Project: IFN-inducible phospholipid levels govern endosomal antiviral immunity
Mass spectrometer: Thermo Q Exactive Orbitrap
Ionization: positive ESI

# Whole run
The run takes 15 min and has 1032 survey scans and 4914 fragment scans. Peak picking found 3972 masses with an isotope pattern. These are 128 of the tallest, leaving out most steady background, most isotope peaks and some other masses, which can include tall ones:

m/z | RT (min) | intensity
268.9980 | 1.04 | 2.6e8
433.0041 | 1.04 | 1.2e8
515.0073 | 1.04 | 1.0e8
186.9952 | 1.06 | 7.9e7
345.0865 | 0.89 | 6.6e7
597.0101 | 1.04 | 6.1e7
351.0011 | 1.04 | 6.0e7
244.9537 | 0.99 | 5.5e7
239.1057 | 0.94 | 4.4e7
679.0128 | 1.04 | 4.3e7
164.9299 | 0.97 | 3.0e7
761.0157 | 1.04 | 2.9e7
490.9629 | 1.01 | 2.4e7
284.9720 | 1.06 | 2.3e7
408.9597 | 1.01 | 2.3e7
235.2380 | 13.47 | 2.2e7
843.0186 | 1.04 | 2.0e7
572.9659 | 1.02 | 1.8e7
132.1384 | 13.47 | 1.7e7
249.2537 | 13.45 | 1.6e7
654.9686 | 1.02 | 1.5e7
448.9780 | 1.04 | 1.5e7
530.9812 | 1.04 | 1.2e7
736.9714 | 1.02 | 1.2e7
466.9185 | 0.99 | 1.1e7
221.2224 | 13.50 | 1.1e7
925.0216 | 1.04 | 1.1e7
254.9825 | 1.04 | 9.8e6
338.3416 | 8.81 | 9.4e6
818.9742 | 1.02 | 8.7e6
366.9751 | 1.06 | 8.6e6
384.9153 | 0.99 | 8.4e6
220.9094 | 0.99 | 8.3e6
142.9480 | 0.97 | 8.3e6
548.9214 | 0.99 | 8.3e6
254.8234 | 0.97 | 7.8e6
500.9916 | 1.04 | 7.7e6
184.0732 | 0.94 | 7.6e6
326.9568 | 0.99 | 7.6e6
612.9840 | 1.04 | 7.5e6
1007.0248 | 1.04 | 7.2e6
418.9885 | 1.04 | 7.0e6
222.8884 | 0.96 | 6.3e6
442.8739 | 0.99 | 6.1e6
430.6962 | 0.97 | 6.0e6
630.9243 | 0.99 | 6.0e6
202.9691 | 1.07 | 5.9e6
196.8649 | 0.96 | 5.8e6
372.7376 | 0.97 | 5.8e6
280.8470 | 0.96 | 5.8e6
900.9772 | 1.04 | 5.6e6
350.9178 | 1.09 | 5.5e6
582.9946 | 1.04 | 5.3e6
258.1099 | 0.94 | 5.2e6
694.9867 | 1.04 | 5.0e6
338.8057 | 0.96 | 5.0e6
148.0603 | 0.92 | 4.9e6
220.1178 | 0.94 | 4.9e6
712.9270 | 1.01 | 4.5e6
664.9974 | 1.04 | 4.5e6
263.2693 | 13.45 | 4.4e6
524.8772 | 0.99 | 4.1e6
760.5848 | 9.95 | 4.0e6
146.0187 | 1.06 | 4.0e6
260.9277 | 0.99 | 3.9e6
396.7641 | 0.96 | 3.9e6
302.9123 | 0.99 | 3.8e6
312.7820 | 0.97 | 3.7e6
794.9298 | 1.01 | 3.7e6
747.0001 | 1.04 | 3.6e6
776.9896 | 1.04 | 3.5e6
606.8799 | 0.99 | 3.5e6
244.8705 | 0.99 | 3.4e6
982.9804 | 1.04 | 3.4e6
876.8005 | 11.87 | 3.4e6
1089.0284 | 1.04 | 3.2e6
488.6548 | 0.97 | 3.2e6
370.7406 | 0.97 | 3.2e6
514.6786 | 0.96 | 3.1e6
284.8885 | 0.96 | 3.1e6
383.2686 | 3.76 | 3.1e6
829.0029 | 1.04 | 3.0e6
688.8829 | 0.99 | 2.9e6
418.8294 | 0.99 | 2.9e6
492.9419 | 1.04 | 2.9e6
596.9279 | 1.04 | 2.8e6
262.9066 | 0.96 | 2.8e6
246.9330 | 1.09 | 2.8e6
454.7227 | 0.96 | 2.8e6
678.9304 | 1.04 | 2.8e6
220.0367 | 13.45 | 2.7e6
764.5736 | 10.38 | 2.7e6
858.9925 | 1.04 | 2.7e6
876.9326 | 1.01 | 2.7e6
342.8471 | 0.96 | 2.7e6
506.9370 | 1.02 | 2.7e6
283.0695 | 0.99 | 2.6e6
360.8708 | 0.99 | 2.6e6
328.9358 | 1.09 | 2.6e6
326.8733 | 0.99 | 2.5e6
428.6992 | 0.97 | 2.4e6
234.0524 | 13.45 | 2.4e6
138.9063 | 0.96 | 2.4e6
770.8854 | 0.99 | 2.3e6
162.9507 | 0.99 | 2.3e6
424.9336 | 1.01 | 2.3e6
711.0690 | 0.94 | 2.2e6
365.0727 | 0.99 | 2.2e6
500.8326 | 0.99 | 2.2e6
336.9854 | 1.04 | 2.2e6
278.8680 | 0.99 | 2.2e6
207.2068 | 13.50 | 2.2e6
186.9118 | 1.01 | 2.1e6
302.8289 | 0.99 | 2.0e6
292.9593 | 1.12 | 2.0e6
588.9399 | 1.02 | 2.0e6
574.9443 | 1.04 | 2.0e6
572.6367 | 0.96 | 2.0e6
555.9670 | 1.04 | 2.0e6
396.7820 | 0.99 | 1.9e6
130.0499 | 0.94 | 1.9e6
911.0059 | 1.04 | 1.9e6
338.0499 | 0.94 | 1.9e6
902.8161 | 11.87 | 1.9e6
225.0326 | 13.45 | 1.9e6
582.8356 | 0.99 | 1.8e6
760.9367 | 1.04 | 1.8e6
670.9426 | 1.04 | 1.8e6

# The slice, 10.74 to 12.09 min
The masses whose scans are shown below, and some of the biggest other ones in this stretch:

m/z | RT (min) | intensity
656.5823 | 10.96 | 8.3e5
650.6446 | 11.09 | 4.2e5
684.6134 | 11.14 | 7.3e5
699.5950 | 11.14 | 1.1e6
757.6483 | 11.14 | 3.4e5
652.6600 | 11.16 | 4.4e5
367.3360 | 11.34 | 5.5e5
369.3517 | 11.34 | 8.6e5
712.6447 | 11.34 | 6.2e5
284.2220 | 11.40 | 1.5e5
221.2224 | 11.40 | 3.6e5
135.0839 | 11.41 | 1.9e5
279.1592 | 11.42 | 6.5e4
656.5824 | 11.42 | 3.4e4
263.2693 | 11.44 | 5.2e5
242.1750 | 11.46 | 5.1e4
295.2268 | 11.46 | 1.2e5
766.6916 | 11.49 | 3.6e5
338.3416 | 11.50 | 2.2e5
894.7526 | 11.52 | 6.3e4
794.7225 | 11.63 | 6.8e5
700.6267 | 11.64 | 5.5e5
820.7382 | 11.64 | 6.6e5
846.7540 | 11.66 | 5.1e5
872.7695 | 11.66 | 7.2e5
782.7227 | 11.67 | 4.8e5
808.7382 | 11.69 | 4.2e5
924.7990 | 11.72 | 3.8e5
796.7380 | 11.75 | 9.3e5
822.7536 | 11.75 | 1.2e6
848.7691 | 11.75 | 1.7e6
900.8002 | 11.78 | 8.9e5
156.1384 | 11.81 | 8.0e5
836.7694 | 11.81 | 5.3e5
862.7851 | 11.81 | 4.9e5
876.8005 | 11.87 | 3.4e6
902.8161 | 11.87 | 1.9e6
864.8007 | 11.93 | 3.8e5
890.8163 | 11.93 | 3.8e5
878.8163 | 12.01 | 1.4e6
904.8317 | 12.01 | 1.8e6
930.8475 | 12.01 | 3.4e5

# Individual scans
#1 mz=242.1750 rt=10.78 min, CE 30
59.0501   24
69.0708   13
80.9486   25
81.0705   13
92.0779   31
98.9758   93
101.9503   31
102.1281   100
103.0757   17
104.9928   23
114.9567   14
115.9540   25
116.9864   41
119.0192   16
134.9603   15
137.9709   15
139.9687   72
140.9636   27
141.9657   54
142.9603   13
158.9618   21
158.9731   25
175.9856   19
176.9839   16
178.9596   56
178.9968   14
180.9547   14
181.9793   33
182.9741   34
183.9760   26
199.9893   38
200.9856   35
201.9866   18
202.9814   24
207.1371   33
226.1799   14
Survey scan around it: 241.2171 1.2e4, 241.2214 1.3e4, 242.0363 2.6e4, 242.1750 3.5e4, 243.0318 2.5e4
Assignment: Fragment formulas: 103.0757 C5H11O2+, 81.0705 C6H9+, 69.0708 C5H9+, 59.0501 C3H7O+. Tentative composition C13H24NO3+. Much of the strong signal is not assigned to this ion. The spectrum may be mixed.

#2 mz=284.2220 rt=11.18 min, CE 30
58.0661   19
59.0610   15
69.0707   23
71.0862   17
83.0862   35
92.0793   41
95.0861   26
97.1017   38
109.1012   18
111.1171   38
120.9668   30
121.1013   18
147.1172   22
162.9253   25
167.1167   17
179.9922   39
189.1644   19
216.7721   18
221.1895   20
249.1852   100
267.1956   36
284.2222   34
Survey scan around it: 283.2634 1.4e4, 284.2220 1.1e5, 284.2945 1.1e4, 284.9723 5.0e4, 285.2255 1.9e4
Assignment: Assigned ions: 249.1852 C16H25O2+, 111.1171 C8H15+, 97.1017 C7H13+. Likely formula C16H26O3 ([M+NH4]+, ion C16H30NO3+). (p = 0.91).
Chance of each structure for C16H26O3 [M+NH4]+:
  47% 3-[(E)-dodec-1-enyl]oxolane-2,5-dione, CCCCCCCCCCC=CC1CC(=O)OC1=O
  53% something else

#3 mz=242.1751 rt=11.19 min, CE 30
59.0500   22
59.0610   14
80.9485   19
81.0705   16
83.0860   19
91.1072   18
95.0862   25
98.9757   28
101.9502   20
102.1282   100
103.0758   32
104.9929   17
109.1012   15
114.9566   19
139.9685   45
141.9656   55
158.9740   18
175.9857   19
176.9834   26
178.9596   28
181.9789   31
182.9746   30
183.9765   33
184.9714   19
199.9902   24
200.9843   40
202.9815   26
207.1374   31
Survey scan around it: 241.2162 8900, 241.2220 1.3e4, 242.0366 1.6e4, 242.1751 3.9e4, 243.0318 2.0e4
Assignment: Assigned ions: 103.0758 C5H11O2+, 95.0862 C7H11+, 83.0860 C6H11+, 59.0500 C3H7O+. Tentative composition C13H24NO3+. Much of the strong signal is not assigned to this ion.

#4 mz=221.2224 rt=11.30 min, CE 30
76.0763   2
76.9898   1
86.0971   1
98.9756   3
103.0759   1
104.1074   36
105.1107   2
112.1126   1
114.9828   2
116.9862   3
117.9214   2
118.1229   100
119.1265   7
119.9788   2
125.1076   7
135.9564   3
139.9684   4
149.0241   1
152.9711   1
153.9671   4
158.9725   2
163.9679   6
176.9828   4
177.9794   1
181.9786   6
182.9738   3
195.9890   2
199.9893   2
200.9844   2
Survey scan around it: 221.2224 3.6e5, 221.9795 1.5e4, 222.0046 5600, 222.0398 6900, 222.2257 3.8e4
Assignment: Fragments with one fitting formula: 118.1229 C6H16NO+, 104.1074 C5H14NO+. Often a marker: 104.1074 (choline); isomers are possible.

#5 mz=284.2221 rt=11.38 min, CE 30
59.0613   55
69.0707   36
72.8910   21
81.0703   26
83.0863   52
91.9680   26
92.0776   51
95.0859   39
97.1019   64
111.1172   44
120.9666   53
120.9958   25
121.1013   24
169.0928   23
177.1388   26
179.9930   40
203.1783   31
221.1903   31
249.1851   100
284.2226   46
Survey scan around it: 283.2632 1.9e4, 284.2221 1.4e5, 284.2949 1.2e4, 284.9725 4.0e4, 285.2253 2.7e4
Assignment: Losses from the precursor: H2O + NH3 to 249.1851. Assigned ions: 249.1851 C16H25O2+, 97.1019 C7H13+, 83.0863 C6H11+. Tentative composition C16H30NO3+. (p = 0.79).
Chance of each structure for C16H26O3 [M+NH4]+:
  11% COC(=O)C1=CCC(C(C)(O)CCC=C(C)C)CC1
  89% something else

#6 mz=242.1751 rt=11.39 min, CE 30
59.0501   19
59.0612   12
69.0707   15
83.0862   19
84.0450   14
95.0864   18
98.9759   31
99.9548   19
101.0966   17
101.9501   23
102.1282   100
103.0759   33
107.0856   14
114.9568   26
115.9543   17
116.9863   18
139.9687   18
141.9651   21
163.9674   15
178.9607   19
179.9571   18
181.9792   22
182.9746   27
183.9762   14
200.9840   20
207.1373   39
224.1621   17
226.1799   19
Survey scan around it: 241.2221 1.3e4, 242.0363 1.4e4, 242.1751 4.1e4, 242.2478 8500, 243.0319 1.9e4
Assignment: Composition C13H24NO3+; not identified further.

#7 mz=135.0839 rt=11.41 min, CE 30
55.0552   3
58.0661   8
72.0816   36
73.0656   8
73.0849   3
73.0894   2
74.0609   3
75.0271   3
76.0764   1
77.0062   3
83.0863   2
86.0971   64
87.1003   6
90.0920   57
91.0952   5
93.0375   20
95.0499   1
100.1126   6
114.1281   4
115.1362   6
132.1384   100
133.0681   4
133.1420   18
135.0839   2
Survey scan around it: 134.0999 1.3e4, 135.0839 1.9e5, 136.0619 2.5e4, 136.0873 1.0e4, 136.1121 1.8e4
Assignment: Losses from the precursor: C3H6 to 93.0375.

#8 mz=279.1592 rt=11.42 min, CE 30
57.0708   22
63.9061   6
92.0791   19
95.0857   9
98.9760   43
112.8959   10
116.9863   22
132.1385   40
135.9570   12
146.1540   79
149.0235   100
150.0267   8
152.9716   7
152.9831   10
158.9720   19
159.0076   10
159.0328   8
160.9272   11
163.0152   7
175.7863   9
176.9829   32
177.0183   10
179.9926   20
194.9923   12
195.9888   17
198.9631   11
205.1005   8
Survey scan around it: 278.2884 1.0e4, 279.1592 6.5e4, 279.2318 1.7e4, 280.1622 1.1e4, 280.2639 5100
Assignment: Fragments: 149.0235 C8H5O3+, 95.0857 C7H11+, 57.0708 C4H9+. Tentatively Dibutyl phthalate, CCCCOC(=O)c1ccccc1C(=O)OCCCC or a related isomer (C16H22O4, [M+H]+). Much of the strong signal is not assigned to this ion.

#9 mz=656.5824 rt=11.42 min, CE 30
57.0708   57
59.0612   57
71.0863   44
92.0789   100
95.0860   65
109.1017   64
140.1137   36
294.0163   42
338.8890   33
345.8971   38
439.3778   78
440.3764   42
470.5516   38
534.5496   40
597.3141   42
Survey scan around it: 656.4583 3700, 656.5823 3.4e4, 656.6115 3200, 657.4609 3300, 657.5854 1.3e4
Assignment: Assigned product ions: 109.1017 C8H13+, 95.0860 C7H11+. triacylglycerol; TG 36:0; C39H74O6; [M+NH4]+.

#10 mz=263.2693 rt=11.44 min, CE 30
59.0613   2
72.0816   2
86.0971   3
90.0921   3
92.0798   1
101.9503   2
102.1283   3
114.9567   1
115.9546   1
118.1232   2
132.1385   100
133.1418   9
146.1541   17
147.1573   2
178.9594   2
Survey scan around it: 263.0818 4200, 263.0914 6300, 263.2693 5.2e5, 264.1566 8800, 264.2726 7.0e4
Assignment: Likely formula C7H17NO ([2M+H]+, ion C14H35N2O2+). This ion alone may not settle the call. (p = 0.71)

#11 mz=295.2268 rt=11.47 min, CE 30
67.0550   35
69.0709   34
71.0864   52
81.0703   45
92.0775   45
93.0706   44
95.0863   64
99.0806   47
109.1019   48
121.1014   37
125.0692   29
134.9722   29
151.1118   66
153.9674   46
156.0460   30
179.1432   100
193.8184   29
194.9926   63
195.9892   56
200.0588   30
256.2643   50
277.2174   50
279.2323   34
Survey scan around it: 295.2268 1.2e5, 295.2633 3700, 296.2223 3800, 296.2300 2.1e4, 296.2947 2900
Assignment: Peaks explained: 179.1432 C12H19O+, 151.1118 C10H15O+, 95.0863 C7H11+. Composition C18H31O3+; not identified further. (p = 1.00)

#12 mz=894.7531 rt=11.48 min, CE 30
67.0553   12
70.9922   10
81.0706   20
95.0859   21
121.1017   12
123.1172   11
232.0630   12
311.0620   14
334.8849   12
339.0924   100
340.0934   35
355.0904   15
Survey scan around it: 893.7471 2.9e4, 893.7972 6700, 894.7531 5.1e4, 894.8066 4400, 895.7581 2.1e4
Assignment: Fragment formulas: 95.0859 C7H11+, 81.0706 C6H9+, 67.0553 C5H7+. Tentative composition C57H100NO6+. Much of the strong signal is not assigned to this ion.

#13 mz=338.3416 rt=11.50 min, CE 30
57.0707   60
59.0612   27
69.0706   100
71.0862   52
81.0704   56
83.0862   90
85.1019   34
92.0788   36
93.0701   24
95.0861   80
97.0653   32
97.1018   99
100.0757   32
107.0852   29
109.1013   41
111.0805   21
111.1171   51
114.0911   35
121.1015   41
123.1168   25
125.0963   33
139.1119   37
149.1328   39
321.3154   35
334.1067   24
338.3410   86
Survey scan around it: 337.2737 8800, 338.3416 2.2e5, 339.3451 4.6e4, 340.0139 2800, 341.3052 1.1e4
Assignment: Assigned product ions: 97.1018 C7H13+, 69.0706 C5H9+. C22H43NO, seen as [M+H]+: FA 22:1 amide. The chain is known only by its carbons and double bonds.

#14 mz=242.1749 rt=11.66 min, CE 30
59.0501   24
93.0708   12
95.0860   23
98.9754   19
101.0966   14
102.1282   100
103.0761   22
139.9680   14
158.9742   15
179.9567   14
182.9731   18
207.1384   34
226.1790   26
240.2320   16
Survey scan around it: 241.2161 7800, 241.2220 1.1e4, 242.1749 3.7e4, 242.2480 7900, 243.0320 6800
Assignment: Assigned ions: 207.1384 C13H19O2+, 103.0761 C5H11O2+, 95.0860 C7H11+, 59.0501 C3H7O+. Composition C13H24NO3+; not identified further. (p = 0.96)

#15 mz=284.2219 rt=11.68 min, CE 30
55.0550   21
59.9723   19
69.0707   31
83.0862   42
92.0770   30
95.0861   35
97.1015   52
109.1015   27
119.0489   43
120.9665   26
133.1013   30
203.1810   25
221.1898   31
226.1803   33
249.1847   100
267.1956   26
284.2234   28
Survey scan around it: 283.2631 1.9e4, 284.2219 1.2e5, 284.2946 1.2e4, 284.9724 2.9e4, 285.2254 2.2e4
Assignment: Fragment formulas: 249.1847 C16H25O2+, 119.0489 C8H7O+, 97.1015 C7H13+. Composition C16H30NO3+; not identified further. (p = 0.95)

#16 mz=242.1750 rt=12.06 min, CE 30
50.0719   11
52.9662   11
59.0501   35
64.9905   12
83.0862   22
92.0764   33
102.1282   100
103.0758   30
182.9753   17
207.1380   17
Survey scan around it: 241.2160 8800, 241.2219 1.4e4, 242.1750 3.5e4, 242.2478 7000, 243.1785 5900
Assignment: Losses from the precursor: H2O + NH3 to 207.1380. Fragments: 207.1380 C13H19O2+, 103.0758 C5H11O2+, 83.0862 C6H11+, 59.0501 C3H7O+. Tentative composition C13H24NO3+. (p = 0.78)

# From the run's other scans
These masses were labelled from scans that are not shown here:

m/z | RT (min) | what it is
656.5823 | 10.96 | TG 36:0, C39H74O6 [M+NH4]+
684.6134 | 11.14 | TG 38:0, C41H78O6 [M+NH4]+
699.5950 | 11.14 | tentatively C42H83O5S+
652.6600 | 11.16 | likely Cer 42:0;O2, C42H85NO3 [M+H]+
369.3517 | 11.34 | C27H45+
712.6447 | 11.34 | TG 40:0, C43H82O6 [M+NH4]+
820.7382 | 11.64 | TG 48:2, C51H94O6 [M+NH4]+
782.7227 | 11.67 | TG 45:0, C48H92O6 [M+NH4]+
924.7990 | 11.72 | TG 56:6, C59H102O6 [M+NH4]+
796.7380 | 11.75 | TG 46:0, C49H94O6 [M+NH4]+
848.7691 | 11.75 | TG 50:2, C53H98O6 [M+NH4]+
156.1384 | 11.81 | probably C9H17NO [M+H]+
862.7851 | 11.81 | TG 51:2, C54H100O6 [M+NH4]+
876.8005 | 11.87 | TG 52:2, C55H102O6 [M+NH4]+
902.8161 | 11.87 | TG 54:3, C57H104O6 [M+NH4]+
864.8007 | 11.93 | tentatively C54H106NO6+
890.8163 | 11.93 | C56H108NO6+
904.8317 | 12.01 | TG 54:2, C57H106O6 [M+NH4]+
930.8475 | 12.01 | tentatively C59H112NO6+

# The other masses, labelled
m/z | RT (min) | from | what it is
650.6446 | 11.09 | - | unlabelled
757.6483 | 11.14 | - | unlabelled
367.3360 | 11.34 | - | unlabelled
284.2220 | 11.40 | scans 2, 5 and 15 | probably C16H26O3 [M+NH4]+
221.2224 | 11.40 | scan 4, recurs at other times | unlabelled (perhaps background, or a peak's tail)
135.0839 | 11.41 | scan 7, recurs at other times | unlabelled (perhaps background, or a peak's tail)
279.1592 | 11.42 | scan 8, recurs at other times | tentatively Dibutyl phthalate or an isomer, C16H22O4 [M+H]+ (the spectrum may be mixed), usually a lab contaminant (perhaps background, or a peak's tail)
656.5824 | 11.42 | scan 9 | TG 36:0, C39H74O6 [M+NH4]+
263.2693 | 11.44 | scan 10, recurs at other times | probably C7H17NO [2M+H]+ (perhaps background, or a peak's tail)
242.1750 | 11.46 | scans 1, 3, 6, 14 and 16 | tentatively C13H24NO3+ (the spectrum may be mixed)
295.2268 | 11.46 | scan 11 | C18H31O3+
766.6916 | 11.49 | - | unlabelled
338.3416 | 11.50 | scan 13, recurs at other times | putatively FA 22:1 amide, C22H43NO [M+H]+, usually a lab contaminant (perhaps background, or a peak's tail)
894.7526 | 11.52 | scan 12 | tentatively C57H100NO6+ (the spectrum may be mixed)
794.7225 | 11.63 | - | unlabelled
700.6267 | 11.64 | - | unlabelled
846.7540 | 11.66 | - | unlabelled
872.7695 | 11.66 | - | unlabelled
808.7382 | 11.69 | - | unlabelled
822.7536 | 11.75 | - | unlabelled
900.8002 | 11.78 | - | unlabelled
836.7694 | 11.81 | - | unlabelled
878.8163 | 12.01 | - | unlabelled